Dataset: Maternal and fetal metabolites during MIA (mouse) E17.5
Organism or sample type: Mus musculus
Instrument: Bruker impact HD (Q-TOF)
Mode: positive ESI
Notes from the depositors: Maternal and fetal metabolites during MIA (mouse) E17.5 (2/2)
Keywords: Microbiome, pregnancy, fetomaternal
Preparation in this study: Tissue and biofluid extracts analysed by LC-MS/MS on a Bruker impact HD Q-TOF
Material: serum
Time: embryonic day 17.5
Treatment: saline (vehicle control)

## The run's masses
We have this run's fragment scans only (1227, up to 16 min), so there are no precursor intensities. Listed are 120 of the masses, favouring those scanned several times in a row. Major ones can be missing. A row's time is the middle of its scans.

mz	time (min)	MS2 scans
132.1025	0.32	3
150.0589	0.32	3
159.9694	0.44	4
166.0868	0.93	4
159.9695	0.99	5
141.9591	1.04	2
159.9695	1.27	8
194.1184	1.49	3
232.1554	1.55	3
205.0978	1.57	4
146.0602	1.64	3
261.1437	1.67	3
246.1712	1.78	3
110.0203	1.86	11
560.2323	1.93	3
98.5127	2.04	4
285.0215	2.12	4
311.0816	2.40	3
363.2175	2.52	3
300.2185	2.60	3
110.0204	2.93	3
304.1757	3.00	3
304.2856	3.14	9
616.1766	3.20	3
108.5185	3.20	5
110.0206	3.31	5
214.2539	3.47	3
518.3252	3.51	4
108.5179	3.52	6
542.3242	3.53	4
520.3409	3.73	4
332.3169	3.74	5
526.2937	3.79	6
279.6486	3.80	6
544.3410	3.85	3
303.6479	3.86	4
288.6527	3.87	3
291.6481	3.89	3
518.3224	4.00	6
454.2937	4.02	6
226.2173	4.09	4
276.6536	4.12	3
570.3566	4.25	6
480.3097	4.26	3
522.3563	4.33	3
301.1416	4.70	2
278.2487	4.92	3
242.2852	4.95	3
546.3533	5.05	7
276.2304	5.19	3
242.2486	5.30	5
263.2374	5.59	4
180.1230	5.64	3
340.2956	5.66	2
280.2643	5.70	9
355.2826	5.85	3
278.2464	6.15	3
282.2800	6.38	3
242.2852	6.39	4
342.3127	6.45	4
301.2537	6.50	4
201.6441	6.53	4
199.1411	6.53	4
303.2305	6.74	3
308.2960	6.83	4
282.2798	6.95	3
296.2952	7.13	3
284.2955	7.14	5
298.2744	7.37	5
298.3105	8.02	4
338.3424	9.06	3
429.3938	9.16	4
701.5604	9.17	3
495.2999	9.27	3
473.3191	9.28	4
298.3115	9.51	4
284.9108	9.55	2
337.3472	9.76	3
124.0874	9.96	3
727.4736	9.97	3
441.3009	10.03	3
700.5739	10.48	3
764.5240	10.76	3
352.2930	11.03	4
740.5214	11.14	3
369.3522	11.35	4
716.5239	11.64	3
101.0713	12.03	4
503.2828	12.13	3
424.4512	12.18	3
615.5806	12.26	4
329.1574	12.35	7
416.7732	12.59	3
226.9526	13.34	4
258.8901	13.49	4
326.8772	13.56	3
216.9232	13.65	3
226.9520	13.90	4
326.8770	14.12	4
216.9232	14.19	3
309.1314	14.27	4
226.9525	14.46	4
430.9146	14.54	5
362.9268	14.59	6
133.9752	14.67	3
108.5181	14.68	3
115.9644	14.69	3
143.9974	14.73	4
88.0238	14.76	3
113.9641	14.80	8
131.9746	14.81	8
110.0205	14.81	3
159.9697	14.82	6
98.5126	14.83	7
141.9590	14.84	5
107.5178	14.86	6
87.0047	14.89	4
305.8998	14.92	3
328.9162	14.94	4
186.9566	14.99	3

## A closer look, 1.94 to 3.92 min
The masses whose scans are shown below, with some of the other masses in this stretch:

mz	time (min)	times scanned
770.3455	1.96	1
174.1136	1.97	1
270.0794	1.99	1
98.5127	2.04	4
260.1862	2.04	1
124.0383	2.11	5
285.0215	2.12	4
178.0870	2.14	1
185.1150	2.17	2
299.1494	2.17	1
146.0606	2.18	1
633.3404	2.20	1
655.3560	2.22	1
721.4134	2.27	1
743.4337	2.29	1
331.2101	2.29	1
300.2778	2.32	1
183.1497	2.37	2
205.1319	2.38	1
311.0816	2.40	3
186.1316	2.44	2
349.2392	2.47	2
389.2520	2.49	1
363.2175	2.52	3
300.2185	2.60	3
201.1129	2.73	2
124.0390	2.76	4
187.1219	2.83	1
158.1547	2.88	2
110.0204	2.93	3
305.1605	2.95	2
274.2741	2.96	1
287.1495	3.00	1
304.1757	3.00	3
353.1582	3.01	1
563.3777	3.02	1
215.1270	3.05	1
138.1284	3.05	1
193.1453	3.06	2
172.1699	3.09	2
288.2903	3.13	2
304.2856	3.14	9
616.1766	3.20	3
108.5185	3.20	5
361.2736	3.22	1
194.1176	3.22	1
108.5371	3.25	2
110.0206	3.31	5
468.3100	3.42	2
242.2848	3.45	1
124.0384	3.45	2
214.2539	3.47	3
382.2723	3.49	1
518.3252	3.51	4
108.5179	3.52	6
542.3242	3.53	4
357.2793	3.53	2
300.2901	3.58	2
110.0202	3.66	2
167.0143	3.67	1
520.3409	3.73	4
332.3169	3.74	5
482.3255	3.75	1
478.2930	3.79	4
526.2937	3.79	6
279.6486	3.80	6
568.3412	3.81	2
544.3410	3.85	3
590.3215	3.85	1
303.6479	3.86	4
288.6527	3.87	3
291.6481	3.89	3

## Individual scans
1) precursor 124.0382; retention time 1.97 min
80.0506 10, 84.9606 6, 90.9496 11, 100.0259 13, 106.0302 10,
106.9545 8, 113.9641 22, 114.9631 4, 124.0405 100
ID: Composition C6H6NO2+; not identified further. A better scan would help confirm this.

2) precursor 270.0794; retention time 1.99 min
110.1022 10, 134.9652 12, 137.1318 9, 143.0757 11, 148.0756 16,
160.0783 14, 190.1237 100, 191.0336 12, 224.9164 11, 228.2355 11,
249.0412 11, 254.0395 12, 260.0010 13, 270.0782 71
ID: Losses from the precursor: SO3 to 190.1237. Fragments: 191.0336 C10H7O4+, 190.1237 C12H16NO+, 148.0756 C9H10NO+. Tentative composition C12H16NO4S+. Confidence 0.59.

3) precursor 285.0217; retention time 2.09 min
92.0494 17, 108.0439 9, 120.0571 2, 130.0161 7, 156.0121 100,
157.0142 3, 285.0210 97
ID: Assigned ions: 156.0121 C6H6NO2S+, 108.0439 C6H6NO+, 92.0494 C6H6N+. [M+H]+ of Sulfachloropyridazine (C10H9ClN4O2S); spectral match. Nc1ccc(S(=O)(=O)Nc2ccc(Cl)nn2)cc1 The spectrum does not separate it from Sulfaclozine (Nc1ccc(S(=O)(=O)Nc2cncc(Cl)n2)cc1).

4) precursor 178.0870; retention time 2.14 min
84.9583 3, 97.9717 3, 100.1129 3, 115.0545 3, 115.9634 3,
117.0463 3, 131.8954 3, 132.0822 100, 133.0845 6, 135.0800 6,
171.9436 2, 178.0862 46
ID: Losses from the precursor: CH2O2 to 132.0822. Composition C10H12NO2+; not identified further. A better scan would help confirm this.

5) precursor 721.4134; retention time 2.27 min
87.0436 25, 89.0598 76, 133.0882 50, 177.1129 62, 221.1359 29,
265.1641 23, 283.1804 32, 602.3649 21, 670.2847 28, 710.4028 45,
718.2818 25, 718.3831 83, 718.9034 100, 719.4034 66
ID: No confident formula. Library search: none.

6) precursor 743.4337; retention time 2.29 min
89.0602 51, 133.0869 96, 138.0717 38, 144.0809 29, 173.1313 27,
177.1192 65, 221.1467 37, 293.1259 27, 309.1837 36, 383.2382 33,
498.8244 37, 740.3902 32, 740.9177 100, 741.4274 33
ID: No confident formula. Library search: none.

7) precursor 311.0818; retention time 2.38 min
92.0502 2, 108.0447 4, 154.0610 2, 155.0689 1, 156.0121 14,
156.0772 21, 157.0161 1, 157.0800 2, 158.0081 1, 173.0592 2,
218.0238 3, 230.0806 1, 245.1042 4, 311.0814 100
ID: Peaks explained: 245.1042 C12H13N4O2+, 156.0772 C6H10N3O2+, 156.0121 C6H6NO2S+, 108.0447 C6H6NO+. Sulfadimethoxine, COc1cc(NS(=O)(=O)c2ccc(N)cc2)nc(OC)n1 or a close isomer (C12H14N4O4S, [M+H]+). Confidence 1.00. Class: Benzene and substituted derivatives.
Chance of each structure for C12H14N4O4S [M+H]+: Sulfadimethoxine, COc1cc(NS(=O)(=O)c2ccc(N)cc2)nc(OC)n1 (0.40) | sulphamoprine, COc1cc(OC)nc(NS(=O)(=O)c2ccc(N)cc2)n1 (0.09) | Sulfadoxine, COc1ncnc(NS(=O)(=O)c2ccc(N)cc2)c1OC (0.05) | none of these (0.46)

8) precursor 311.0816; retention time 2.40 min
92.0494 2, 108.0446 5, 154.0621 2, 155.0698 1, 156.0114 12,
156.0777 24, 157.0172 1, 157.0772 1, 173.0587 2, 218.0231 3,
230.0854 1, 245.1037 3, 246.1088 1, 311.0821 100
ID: Assigned product ions: 156.0777 C6H10N3O2+, 156.0114 C6H6NO2S+. Level 2: Sulfadimethoxine | C12H14N4O4S | [M+H]+ | COc1cc(NS(=O)(=O)c2ccc(N)cc2)nc(OC)n1 Could also be Sulfadoxine (COc1ncnc(NS(=O)(=O)c2ccc(N)cc2)c1OC).

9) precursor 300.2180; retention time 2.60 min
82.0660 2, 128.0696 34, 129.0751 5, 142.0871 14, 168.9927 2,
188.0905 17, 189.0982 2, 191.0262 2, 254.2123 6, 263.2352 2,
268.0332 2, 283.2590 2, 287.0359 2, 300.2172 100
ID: Fragments: 188.0905 C8H14NO4+, 142.0871 C7H12NO2+, 128.0696 C6H10NO2+. C16H30NO4+; most likely C16H29NO4 as [M+H]+. No structure assigned. Confidence 0.94.
Chance of each structure for C16H29NO4 [M+H]+: 4-(2-ethylhexoxy)-4-oxo-2-pyrrolidin-1-ylbutanoic acid, CCCCC(CC)COC(=O)CC(C(=O)O)N1CCCC1 (0.22) | CCCCC(CC)COC(=O)CCN1CCCC1C(=O)O (in silico) (0.08) | none of these (0.70)

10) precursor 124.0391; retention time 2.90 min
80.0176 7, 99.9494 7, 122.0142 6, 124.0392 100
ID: Tentative composition C6H6NO2+.

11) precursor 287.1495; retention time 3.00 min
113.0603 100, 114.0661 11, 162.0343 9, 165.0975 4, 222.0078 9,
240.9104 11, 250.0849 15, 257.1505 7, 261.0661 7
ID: Tentative composition C14H23O6+. Another ion of the same compound would help confirm this. Confidence 0.87.

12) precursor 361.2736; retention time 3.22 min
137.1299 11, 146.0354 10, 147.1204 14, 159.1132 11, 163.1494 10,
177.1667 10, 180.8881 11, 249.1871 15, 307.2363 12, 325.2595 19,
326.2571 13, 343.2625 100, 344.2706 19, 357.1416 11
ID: Peaks explained: 343.2625 C23H35O2+, 163.1494 C12H19+. Composition C23H37O3+; not identified further. Confidence 0.99.

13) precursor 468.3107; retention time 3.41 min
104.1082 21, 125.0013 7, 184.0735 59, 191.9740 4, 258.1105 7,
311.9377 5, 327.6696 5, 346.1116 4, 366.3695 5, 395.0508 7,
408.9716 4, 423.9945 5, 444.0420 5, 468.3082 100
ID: Level 3: LPC 14:0 | C22H46NO7P | [M+H]+.

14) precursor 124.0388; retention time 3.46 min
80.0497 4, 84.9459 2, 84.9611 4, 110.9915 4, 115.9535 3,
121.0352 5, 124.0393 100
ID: Losses from the precursor: CO2 to 80.0497. Tentative composition C6H6NO2+. A better scan would help confirm this.

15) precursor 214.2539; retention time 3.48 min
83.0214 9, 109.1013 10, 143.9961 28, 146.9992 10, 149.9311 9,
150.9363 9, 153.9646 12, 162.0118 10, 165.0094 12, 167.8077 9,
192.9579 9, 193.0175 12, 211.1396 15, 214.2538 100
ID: Tentative composition C14H32N+. A better scan would help confirm this.

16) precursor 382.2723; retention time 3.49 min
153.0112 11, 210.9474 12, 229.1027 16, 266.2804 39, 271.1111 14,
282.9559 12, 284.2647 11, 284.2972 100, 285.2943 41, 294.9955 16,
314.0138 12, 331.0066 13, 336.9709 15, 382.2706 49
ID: Losses from the precursor: H3PO4 to 284.2972. Tentatively the lipid SPBP 18:0;O2 (C18H40NO5P, [M+H]+).

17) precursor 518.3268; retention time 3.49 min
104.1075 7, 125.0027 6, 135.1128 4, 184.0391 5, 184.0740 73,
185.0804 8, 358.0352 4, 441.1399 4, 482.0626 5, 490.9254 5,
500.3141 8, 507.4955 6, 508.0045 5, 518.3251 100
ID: Fragments: 500.3141 C26H47NO6P+, 185.0804 C9H13O4+, 184.0740 C5H15NO4P+, 184.0391 C11H6NO2+, 104.1075 C5H14NO+. Fragments are those of a lysophosphatidylcholine. Mass fits LPC 18:3, C26H48NO7P, as [M+H]+.

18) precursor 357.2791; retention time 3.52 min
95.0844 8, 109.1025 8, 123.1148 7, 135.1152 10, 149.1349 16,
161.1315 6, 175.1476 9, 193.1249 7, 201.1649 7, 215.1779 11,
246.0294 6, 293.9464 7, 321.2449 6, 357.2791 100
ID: Assigned ions: 215.1779 C16H23+, 175.1476 C13H19+. Tentative composition C24H37O2+.

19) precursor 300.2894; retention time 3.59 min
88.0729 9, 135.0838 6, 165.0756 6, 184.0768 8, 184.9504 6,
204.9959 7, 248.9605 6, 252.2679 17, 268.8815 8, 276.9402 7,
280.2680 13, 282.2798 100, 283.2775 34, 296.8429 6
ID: Losses from the precursor: H2O to 282.2798. C18H38NO2+; most likely C18H37NO2 as [M+H]+. No structure assigned. Confidence 0.74.

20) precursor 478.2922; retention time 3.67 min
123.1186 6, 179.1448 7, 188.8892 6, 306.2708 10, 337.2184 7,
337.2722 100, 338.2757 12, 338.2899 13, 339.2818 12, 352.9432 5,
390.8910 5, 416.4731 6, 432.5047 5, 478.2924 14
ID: Level 3: LPE 18:2 | C23H44NO7P | [M+H]+. Double-bond position and branching are not determined.

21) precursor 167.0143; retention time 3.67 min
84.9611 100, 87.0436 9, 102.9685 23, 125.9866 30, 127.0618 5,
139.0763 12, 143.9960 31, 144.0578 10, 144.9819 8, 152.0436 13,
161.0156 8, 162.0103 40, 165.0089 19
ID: Reads as manganese adduct ion (MnC6H10NO+). Confidence 0.63.

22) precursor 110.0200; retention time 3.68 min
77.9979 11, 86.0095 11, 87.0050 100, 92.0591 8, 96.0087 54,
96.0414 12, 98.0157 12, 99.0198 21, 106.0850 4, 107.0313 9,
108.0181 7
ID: No confident formula. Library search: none.

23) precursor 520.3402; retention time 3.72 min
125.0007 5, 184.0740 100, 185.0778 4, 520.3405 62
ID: Assigned product ions: 184.0740 C5H15NO4P+, 125.0007 C2H6O4P+. C26H51NO7P+; most likely C26H50NO7P as [M+H]+. No structure assigned. Confidence 0.97.

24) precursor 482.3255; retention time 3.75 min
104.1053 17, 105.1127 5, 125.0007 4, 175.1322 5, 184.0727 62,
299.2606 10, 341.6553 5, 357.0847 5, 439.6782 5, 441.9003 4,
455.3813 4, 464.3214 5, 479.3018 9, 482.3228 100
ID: Tentative composition C23H49NO7P+. This spectrum alone may not be enough to confirm it. Confidence 0.66.

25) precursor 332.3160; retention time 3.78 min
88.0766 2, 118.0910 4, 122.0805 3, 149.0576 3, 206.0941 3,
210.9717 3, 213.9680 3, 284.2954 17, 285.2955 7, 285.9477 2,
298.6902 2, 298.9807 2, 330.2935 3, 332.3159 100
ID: Assigned ions: 284.2954 C18H38NO+, 122.0805 C4H12NO3+, 88.0766 C4H10NO+. Tentative composition C19H42NO3+.

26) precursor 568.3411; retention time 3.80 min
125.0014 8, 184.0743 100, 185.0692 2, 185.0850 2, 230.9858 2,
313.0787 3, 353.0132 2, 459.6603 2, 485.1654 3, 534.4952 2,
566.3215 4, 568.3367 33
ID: Composition C30H51NO7P+; not identified further. Confidence 0.99. Class: Glycerophospholipids.

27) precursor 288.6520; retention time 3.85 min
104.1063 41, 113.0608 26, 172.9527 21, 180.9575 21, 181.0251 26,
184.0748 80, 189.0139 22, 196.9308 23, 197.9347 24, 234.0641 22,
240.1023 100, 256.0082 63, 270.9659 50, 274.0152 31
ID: No confident formula. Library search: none.

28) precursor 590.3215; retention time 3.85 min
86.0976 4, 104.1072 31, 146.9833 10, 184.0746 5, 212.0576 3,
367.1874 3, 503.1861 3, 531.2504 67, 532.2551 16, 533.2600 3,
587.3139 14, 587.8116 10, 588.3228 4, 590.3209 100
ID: Losses from the precursor: C3H9N to 531.2504. Peaks explained: 531.2504 C27H41NaO7P+, 146.9833 C4H4O4P+, 104.1072 C5H14NO+, 86.0976 C5H12N+. Probably LPC 22:6, C30H50NO7P, as [M+Na]+. Confidence 0.81.

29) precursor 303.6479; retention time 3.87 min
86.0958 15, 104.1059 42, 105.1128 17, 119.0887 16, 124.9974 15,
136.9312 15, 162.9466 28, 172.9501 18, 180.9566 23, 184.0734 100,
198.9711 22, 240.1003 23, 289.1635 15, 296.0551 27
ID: No confident formula. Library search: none.

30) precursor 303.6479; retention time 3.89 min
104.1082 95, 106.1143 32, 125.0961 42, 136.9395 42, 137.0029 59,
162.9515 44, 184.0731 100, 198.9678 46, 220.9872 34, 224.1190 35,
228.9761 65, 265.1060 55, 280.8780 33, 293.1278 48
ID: No confident formula. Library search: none.

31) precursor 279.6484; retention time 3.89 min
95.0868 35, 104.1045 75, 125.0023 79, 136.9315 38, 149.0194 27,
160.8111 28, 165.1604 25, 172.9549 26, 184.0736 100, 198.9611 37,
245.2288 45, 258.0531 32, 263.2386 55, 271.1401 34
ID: No confident formula. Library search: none.

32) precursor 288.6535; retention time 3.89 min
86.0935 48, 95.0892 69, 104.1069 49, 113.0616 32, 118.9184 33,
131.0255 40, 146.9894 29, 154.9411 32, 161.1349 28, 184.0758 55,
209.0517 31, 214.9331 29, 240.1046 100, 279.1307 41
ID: No confident formula. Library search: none.

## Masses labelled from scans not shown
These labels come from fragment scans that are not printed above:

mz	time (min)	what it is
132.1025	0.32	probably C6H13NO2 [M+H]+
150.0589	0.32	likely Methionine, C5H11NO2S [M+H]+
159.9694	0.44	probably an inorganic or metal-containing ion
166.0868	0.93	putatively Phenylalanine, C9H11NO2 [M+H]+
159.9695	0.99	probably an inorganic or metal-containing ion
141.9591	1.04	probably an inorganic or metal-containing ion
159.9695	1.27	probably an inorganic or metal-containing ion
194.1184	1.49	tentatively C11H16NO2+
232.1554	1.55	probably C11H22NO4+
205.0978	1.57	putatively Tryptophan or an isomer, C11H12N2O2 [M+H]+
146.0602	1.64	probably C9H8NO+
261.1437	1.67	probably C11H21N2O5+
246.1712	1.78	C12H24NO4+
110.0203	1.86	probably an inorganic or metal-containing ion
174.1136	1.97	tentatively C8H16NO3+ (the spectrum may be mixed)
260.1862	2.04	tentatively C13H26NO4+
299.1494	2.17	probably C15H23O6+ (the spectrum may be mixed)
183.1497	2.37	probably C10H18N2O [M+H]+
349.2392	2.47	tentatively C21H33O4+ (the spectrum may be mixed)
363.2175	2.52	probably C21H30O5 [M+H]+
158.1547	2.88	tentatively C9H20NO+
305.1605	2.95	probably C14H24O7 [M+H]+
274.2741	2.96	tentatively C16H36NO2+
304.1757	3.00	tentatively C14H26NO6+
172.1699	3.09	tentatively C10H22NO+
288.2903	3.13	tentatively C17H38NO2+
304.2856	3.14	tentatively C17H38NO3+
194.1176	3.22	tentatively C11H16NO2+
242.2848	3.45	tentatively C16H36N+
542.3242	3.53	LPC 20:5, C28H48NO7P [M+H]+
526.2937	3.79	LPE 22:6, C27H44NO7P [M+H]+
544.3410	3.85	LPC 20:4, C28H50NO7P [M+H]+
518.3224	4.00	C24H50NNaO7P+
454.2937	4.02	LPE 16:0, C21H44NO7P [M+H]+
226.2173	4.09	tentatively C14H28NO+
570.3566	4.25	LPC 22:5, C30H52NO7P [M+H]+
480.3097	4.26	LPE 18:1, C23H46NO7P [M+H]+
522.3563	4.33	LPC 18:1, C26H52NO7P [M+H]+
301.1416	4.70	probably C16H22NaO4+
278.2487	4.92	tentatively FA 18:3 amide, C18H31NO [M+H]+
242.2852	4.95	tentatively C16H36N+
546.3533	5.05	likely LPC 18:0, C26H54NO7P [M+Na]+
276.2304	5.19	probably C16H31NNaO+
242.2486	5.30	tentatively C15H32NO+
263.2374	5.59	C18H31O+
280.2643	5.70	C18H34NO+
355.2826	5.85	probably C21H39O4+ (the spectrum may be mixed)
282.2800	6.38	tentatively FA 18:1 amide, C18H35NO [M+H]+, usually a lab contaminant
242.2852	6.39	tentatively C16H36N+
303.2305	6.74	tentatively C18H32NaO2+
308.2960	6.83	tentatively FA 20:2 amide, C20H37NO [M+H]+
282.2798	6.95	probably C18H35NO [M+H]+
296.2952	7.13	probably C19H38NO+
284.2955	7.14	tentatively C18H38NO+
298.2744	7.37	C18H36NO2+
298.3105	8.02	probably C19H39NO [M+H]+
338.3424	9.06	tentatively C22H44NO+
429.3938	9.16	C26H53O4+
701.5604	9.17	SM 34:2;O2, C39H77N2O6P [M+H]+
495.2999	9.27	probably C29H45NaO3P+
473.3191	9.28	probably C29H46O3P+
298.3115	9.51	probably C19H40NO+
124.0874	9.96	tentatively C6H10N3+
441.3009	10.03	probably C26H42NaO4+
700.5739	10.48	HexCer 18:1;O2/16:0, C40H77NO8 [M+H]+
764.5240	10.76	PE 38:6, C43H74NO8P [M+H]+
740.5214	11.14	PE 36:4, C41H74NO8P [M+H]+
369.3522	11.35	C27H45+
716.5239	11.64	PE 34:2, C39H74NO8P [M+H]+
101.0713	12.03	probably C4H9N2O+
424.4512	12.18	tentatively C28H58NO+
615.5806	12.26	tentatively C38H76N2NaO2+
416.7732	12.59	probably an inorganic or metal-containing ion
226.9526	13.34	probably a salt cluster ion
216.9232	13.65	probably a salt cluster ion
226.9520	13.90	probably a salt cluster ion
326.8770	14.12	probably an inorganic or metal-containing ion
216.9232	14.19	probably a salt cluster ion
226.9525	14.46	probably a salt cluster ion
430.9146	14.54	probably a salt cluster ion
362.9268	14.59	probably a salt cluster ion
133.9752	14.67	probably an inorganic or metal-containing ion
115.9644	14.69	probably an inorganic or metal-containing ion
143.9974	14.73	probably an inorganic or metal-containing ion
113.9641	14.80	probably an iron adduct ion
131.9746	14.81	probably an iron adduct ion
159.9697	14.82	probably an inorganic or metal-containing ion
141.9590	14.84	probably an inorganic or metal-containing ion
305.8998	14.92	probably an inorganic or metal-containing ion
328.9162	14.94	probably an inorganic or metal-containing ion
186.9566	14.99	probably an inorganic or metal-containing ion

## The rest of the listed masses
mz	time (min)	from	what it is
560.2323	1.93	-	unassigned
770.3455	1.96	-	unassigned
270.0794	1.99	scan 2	tentatively C12H16NO4S+
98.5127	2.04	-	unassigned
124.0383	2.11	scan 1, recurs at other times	probably C6H6NO2+ (perhaps background, or a peak's tail)
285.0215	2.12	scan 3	putatively Sulfachloropyridazine or an isomer, C10H9ClN4O2S [M+H]+, often an added standard
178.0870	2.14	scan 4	probably C10H12NO2+
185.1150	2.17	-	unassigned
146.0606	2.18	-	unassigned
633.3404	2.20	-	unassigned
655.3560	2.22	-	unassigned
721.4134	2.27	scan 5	unassigned
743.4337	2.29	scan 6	unassigned
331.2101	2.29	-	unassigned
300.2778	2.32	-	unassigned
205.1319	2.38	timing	probably [M+Na]+ of the molecule that gives 183.1497 (C10H18N2O)
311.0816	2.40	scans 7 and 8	Sulfadimethoxine or an isomer, C12H14N4O4S [M+H]+, often an added standard
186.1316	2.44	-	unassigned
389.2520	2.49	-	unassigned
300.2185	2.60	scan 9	probably C16H29NO4 [M+H]+
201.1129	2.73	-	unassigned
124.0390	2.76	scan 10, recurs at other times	tentatively C6H6NO2+ (perhaps background, or a peak's tail)
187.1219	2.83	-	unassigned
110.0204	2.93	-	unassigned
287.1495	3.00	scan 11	tentatively C14H23O6+
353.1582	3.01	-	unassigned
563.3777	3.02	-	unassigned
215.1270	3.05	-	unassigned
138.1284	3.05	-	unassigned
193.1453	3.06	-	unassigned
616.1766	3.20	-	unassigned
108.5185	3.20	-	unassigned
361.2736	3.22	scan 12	C23H37O3+
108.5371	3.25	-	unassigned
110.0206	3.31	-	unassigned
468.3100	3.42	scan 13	LPC 14:0, C22H46NO7P [M+H]+
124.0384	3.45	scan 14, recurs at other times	tentatively C6H6NO2+ (perhaps background, or a peak's tail)
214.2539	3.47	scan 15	tentatively C14H32N+
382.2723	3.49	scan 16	tentatively SPBP 18:0;O2, C18H40NO5P [M+H]+
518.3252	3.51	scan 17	LPC 18:3, C26H48NO7P [M+H]+
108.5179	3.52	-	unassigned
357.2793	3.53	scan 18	tentatively C24H37O2+
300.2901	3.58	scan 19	probably C18H37NO2 [M+H]+
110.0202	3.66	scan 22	unassigned
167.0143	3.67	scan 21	probably a manganese adduct ion
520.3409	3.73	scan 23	probably C26H50NO7P [M+H]+
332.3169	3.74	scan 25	tentatively C19H42NO3+
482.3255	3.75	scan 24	tentatively C23H49NO7P+
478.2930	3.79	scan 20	LPE 18:2, C23H44NO7P [M+H]+
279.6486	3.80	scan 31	unassigned
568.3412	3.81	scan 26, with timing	probably [M+H]+ of the molecule that gives 590.3215 (likely LPC 22:6)
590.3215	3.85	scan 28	likely LPC 22:6, C30H50NO7P [M+Na]+
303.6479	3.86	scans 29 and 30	unassigned
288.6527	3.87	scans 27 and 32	unassigned
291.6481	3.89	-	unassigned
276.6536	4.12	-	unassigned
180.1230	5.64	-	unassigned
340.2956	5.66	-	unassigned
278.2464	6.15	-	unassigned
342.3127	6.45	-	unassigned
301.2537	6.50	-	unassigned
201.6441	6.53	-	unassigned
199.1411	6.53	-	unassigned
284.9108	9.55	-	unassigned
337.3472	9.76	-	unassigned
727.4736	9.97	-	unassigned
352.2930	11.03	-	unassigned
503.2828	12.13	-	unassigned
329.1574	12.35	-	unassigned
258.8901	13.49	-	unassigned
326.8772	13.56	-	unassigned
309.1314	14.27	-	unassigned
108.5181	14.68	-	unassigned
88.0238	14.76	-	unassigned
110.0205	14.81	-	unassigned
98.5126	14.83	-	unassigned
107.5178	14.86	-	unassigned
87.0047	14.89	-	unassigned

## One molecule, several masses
- At 2.37 min, 2 masses probably come from one molecule, C10H18N2O: 183.1497 [M+H]+ and 205.1319 [M+Na]+.
- At 3.85 min, 2 masses probably come from one molecule, likely LPC 22:6 (C30H50NO7P): 590.3215 [M+Na]+ and 568.3412 [M+H]+.